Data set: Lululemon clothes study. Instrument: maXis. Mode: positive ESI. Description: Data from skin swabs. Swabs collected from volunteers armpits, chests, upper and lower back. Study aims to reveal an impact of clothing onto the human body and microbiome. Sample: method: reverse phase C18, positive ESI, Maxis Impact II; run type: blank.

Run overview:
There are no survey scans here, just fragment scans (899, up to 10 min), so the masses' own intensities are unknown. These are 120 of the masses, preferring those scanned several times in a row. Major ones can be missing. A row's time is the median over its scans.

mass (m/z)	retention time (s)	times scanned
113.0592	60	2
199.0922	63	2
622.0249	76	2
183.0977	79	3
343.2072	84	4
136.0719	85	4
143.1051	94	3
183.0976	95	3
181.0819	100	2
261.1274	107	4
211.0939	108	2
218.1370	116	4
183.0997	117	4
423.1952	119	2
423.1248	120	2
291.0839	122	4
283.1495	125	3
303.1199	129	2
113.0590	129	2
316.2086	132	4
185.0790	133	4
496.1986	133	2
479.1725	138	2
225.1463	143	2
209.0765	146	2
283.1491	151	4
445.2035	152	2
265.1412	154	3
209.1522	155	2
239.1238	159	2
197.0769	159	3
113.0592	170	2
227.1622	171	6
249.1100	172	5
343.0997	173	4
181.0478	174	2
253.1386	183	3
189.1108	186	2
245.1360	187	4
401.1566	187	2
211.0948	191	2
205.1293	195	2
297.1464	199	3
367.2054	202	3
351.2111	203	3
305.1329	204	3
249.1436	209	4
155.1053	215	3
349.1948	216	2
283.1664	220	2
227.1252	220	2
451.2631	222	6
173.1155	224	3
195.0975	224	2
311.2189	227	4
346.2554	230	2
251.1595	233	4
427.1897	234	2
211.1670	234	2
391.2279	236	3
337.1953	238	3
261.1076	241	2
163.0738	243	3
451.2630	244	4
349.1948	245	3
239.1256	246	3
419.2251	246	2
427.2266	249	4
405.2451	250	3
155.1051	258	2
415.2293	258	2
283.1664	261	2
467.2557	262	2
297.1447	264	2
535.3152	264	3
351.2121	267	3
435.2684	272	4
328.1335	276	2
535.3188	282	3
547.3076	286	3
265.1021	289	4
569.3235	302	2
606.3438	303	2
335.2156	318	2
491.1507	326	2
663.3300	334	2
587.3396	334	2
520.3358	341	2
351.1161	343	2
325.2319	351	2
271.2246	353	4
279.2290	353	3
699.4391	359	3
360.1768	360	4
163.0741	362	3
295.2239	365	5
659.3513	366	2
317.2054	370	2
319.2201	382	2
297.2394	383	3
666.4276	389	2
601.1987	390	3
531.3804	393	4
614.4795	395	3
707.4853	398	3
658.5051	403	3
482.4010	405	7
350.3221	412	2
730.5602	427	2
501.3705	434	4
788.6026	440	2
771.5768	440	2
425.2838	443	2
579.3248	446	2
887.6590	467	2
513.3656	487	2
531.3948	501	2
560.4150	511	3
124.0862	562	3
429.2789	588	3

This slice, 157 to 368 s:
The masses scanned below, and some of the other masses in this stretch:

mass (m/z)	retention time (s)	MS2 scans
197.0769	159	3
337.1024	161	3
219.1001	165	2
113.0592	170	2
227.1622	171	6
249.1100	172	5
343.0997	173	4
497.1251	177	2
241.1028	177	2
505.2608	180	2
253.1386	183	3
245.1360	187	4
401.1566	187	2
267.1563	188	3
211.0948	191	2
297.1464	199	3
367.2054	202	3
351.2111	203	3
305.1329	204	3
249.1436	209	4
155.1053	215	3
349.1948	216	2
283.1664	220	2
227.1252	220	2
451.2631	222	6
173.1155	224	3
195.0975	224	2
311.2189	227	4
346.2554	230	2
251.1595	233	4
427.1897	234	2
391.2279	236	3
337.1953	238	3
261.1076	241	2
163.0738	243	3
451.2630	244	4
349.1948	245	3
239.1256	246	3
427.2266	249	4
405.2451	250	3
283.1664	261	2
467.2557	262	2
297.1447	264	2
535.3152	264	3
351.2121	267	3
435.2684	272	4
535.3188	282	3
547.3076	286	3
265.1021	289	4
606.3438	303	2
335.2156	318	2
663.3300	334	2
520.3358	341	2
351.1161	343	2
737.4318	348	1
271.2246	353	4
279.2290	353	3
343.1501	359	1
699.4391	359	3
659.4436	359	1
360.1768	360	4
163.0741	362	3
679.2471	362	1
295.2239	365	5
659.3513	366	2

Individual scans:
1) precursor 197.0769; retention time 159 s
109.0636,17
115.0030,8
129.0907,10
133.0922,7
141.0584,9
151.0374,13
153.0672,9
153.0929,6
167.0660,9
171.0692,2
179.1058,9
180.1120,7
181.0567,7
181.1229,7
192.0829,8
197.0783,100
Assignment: Ion formula C8H14NaO4+; adduct and structure open. Another ion of the same compound would help confirm this.

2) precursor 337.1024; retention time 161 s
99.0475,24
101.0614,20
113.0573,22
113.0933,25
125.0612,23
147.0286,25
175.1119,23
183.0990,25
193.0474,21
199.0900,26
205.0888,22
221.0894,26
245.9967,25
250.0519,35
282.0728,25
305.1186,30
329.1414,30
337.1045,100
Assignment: Fragments with one fitting formula: 101.0614 C5H9O2+.

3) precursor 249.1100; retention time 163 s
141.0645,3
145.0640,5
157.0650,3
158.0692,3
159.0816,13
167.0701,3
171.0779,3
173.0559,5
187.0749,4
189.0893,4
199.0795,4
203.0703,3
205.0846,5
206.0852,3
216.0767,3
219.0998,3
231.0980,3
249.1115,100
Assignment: Tentative composition C14H17O4+.

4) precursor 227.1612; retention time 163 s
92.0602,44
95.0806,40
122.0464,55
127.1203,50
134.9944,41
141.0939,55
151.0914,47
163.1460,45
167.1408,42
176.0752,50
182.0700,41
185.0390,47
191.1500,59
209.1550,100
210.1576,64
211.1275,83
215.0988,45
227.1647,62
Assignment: Tentative composition C13H23O3+. This scan alone may not settle the call. Much of the strong signal is not assigned to this ion.

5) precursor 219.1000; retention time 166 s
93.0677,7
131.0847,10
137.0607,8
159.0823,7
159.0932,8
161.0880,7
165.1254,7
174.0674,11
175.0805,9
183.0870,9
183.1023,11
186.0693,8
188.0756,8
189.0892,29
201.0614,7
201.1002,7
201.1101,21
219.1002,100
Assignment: Ion formula C13H15O3+; adduct and structure open. This scan alone may not settle the call.

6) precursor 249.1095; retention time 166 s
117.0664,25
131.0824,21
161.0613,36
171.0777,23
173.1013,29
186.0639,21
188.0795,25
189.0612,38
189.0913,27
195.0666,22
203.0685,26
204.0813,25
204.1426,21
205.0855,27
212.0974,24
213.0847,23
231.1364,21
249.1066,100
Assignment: Neutral losses: C2H6O to 203.0685, C5H8O4 to 117.0664.

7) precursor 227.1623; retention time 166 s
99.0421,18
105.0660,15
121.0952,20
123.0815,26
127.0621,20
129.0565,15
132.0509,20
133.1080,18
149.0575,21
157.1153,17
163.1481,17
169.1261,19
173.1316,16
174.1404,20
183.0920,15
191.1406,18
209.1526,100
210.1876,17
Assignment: Ion formula C13H23O3+; adduct and structure open. This scan alone may not settle the call. Much of the strong signal is not assigned to this ion.

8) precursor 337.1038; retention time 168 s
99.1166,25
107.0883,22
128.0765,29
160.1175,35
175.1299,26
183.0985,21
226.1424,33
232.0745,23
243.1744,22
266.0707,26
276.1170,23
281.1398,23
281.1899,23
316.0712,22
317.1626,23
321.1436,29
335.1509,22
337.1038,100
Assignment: Tentative composition C18H18NaO5+. Another ion of the same compound would help confirm this. Much of the strong signal is not assigned to this ion.

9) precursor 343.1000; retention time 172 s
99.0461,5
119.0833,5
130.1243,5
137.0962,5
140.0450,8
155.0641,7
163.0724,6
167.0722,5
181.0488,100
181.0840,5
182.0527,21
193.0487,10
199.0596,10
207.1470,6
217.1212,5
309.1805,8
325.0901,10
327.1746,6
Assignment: Tentative composition C15H19O9+. This scan alone may not settle the call.
Assigned peaks: 137.0962 C9H13O+; 167.0722 C9H11O3+ loss of C6H8O6; 181.0488 C9H9O4+ loss of C6H10O5; 181.0840 C10H13O3+ loss of C5H6O6; 193.0487 C10H9O4+ loss of C5H10O5; 199.0596 C9H11O5+ loss of C6H8O4; 325.0901 C15H17O8+ loss of H2O

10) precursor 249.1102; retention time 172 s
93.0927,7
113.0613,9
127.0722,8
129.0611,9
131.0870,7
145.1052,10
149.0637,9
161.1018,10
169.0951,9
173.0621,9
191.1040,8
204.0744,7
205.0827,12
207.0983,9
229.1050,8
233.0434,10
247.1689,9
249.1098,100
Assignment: Tentative composition C14H17O4+. This scan alone may not settle the call.

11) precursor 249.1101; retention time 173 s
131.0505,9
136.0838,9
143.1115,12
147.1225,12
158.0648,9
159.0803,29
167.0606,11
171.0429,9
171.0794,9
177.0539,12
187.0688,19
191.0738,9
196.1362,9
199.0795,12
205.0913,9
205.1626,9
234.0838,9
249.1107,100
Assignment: Tentative composition C14H17O4+. This scan alone may not settle the call.

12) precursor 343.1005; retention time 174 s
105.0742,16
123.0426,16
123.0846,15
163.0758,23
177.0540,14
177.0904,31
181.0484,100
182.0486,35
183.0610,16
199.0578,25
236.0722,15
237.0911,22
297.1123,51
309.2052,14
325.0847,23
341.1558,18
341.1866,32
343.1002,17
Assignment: Tentative composition C15H19O9+. This scan alone may not settle the call. Much of the strong signal is not assigned to this ion.

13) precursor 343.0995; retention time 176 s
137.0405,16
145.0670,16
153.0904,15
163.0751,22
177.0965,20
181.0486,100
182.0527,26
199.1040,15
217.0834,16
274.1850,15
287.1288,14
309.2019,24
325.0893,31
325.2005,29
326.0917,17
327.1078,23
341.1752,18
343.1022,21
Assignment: Tentative composition C15H19O9+. This scan alone may not settle the call. Much of the strong signal is not assigned to this ion.

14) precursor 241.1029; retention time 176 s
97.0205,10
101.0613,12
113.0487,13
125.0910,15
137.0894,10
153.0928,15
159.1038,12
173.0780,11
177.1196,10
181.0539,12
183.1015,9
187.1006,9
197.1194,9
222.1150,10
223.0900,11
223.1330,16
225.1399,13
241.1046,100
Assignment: Tentative composition C10H18NaO5+. Another ion of the same compound would help confirm this.

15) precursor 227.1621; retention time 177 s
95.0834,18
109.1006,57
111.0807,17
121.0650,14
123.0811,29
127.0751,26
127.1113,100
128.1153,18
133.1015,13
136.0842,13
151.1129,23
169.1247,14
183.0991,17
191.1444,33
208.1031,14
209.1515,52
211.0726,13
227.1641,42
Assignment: Tentative composition C13H23O3+.
Assigned peaks: 109.1006 C8H13+ loss of C5H10O3; 111.0807 C7H11O+ loss of C6H12O2; 121.0650 C8H9O+; 123.0811 C8H11O+ loss of C5H12O2; 127.0751 C7H11O2+ loss of C6H12O; 127.1113 C8H15O+ loss of C5H8O2; 133.1015 C10H13+; 151.1129 C10H15O+ loss of C3H8O2; 191.1444 C13H19O+ loss of 2 H2O; 209.1515 C13H21O2+ loss of H2O; 227.1641 C13H23O3+ precursor

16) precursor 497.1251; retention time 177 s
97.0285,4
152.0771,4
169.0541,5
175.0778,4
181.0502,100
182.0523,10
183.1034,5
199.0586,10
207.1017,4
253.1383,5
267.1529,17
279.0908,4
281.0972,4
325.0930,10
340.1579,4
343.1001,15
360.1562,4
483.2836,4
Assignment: [M+H]+ of C22H24O13; a weak lead is COc1cc(C(=O)OCC2OC(Oc3cc(C(=O)O)ccc3O)C(O)C(O)C2O)cc(OC)c1O or something close to it. Likely class: Tannins. This scan alone may not settle the call.
Assigned peaks: 97.0285 C5H5O2+; 181.0502 C9H9O4+; 183.1034 C10H15O3+; 199.0586 C9H11O5+; 207.1017 C12H15O3+; 281.0972 C21H13O+; 325.0930 C15H17O8+ loss of C7H8O5; 343.1001 C15H19O9+ loss of C7H6O4

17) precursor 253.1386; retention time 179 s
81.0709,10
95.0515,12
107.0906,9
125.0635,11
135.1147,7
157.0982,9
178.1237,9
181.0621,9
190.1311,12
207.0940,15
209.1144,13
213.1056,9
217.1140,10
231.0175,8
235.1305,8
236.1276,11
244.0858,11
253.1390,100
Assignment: Tentative composition C12H22NaO4+. This scan alone may not settle the call.

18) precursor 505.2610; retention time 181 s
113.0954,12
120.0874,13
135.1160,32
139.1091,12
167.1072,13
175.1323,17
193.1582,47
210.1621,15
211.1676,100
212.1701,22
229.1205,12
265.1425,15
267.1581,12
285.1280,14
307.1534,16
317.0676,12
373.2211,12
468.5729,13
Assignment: Tentative composition C24H41O11+.
Assigned peaks: 113.0954 C7H13O+; 135.1160 C10H15+; 167.1072 C10H15O2+; 175.1323 C9H19O3+; 193.1582 C13H21O+; 211.1676 C13H23O2+; 229.1205 C15H17O2+; 265.1425 C15H21O4+; 267.1581 C15H23O4+; 373.2211 C19H33O7+ loss of C5H8O4

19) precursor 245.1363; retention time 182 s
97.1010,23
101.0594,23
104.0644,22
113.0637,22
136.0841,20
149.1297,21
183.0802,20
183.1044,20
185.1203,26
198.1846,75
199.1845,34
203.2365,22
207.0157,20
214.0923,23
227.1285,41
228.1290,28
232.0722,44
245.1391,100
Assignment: Tentative composition C12H21O5+. This scan alone may not settle the call. Much of the strong signal is not assigned to this ion.

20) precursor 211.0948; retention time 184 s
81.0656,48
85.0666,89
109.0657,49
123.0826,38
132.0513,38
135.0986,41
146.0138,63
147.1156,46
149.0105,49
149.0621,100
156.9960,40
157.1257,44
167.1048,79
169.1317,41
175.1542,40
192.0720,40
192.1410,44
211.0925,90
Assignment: Tentative composition C11H15O4+. This scan alone may not settle the call. Much of the strong signal is not assigned to this ion.

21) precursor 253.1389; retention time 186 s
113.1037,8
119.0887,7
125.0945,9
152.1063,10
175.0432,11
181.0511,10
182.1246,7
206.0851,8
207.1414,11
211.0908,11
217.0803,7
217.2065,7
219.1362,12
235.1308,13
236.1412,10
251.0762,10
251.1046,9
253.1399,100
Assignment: Tentative composition C12H22NaO4+. This scan alone may not settle the call.

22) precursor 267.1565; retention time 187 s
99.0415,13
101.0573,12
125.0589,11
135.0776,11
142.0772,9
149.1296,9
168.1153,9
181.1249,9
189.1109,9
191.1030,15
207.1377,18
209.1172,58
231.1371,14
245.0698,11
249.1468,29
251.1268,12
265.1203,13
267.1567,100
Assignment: Ion formula C15H23O4+; adduct and structure open. This scan alone may not settle the call.

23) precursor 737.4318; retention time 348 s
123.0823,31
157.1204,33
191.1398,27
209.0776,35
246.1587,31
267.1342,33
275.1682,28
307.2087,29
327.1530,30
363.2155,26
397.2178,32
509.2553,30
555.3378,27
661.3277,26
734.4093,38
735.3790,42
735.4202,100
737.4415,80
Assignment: Fragments with one fitting formula: 123.0823 C8H11O+.

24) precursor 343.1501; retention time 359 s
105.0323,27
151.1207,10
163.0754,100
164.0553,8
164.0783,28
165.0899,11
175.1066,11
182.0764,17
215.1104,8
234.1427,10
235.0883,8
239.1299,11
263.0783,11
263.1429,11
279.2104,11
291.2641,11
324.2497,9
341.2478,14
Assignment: [M+H]+ of C20H22O5; a weak lead is Di(propylene glycol) dibenzoate, CC(COCC(C)OC(=O)c1ccccc1)OC(=O)c1ccccc1 or something close to it. This scan alone may not settle the call.
Structure candidates for C20H22O5 [M+H]+, most likely first: Di(propylene glycol) dibenzoate, CC(COCC(C)OC(=O)c1ccccc1)OC(=O)c1ccccc1, p=0.44; 2-(2-benzoyloxypropoxy)propyl benzoate, CC(COC(=O)c1ccccc1)OCC(C)OC(=O)c1ccccc1, p=0.06; 3-(3-benzoyloxypropoxy)propyl benzoate, O=C(OCCCOCCCOC(=O)c1ccccc1)c1ccccc1, p=0.06; none of these, p=0.44
Assigned peaks: 105.0323 C7H5O+; 163.0754 C10H11O2+ loss of C10H12O3; 165.0899 C10H13O2+ loss of C10H10O3; 239.1299 C13H19O4+ loss of C7H4O; 263.1429 C19H19O+ loss of CH4O4

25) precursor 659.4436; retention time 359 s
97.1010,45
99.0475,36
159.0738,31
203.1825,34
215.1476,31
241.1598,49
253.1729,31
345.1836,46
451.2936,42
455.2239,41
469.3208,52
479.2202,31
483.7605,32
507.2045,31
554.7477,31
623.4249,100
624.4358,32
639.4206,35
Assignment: Neutral losses: 2 H2O to 623.4249. Fragments with one fitting formula: 97.1010 C7H13+.

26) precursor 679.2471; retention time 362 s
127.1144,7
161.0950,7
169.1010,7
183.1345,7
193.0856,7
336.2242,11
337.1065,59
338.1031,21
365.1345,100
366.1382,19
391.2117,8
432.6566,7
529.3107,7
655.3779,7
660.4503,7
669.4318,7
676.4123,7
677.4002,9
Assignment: Formula candidates: C33H40N2NaO12+ 0.09.

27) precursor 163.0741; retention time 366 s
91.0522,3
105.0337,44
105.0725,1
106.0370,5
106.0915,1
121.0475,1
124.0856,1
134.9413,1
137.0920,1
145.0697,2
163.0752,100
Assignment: Ion formula C10H11O2+; adduct and structure open. This scan alone may not settle the call.
Structure candidates for C10H10O2 [M+H]+, most likely first: Allyl benzoate, C=CCOC(=O)c1ccccc1, p=0.26; Benzoylacetone, CC(=O)CC(=O)c1ccccc1, p=0.16; cyclopropyl benzoate, O=C(OC1CC1)c1ccccc1, p=0.05; 2-(oxiran-2-yl)-1-phenylethanone, O=C(CC1CO1)c1ccccc1, p=0.03; none of these, p=0.50
Assigned peaks: 105.0337 C7H5O+ loss of C3H6O; 163.0752 C10H11O2+ precursor

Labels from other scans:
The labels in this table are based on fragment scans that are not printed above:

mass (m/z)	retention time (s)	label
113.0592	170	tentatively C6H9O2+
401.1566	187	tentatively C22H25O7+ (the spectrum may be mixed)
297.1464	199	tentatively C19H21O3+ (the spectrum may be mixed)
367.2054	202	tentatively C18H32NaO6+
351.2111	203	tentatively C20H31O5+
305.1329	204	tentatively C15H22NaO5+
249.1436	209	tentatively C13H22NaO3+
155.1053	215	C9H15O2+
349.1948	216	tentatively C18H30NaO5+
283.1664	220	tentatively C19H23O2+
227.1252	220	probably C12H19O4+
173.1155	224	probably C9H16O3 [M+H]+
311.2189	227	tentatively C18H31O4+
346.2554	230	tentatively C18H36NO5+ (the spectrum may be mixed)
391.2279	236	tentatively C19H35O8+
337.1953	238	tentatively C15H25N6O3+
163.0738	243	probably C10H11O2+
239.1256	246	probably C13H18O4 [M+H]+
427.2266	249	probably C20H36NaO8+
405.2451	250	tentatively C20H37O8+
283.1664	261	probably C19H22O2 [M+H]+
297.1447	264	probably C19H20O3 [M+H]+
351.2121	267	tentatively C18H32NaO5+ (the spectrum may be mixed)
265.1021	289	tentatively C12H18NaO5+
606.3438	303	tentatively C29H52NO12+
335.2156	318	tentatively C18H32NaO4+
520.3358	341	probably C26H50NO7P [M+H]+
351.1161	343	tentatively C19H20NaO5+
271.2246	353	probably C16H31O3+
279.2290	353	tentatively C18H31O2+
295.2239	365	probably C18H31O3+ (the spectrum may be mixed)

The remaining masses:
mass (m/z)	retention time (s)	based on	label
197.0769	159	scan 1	probably C8H14NaO4+
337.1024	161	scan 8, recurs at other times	tentatively C18H18NaO5+ (the spectrum may be mixed) (perhaps background, or a peak's tail)
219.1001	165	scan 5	probably C13H15O3+
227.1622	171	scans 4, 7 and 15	tentatively C13H23O3+ (the spectrum may be mixed)
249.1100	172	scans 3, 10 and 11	tentatively C14H17O4+
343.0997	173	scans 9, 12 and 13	tentatively C15H19O9+
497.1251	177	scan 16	tentatively COc1cc(C(=O)OCC2OC(Oc3cc(C(=O)O)ccc3O)C(O)C(O)C2O)cc(OC)c1O or an isomer, C22H24O13 [M+H]+
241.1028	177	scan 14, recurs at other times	tentatively C10H18NaO5+ (perhaps background, or a peak's tail)
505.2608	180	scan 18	tentatively C24H41O11+
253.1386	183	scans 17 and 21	tentatively C12H22NaO4+
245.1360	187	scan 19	tentatively C12H21O5+ (the spectrum may be mixed)
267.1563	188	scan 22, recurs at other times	probably C15H23O4+ (perhaps background, or a peak's tail)
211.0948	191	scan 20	tentatively C11H15O4+ (the spectrum may be mixed)
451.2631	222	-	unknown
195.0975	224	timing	probably [M+Na]+ of the molecule that gives 173.1155 (C9H16O3)
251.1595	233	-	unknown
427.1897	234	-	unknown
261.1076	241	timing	probably [M+Na]+ of the molecule that gives 239.1256 (C13H18O4)
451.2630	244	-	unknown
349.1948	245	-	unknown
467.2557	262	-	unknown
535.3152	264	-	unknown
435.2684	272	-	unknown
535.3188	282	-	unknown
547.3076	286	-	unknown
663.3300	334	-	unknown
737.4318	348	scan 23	unknown
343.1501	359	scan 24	tentatively Di(propylene glycol) dibenzoate or an isomer, C20H22O5 [M+H]+, usually a lab contaminant
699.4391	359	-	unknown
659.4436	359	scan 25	unknown
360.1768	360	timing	probably [M+NH4]+ of the molecule that gives 343.1501 (tentatively Di(propylene glycol) dibenzoate or an isomer), usually a lab contaminant
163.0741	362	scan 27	probably C10H11O2+
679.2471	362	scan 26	unknown
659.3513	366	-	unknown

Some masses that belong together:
- At 224 s, 2 masses probably come from one molecule, C9H16O3: 173.1155 [M+H]+ and 195.0975 [M+Na]+.
- At 246 s, 2 masses probably come from one molecule, C13H18O4: 239.1256 [M+H]+ and 261.1076 [M+Na]+.
- At 359 s, 2 masses probably come from one molecule, tentatively Di(propylene glycol) dibenzoate or an isomer (C20H22O5), usually a lab contaminant: 343.1501 [M+H]+ and 360.1768 [M+NH4]+.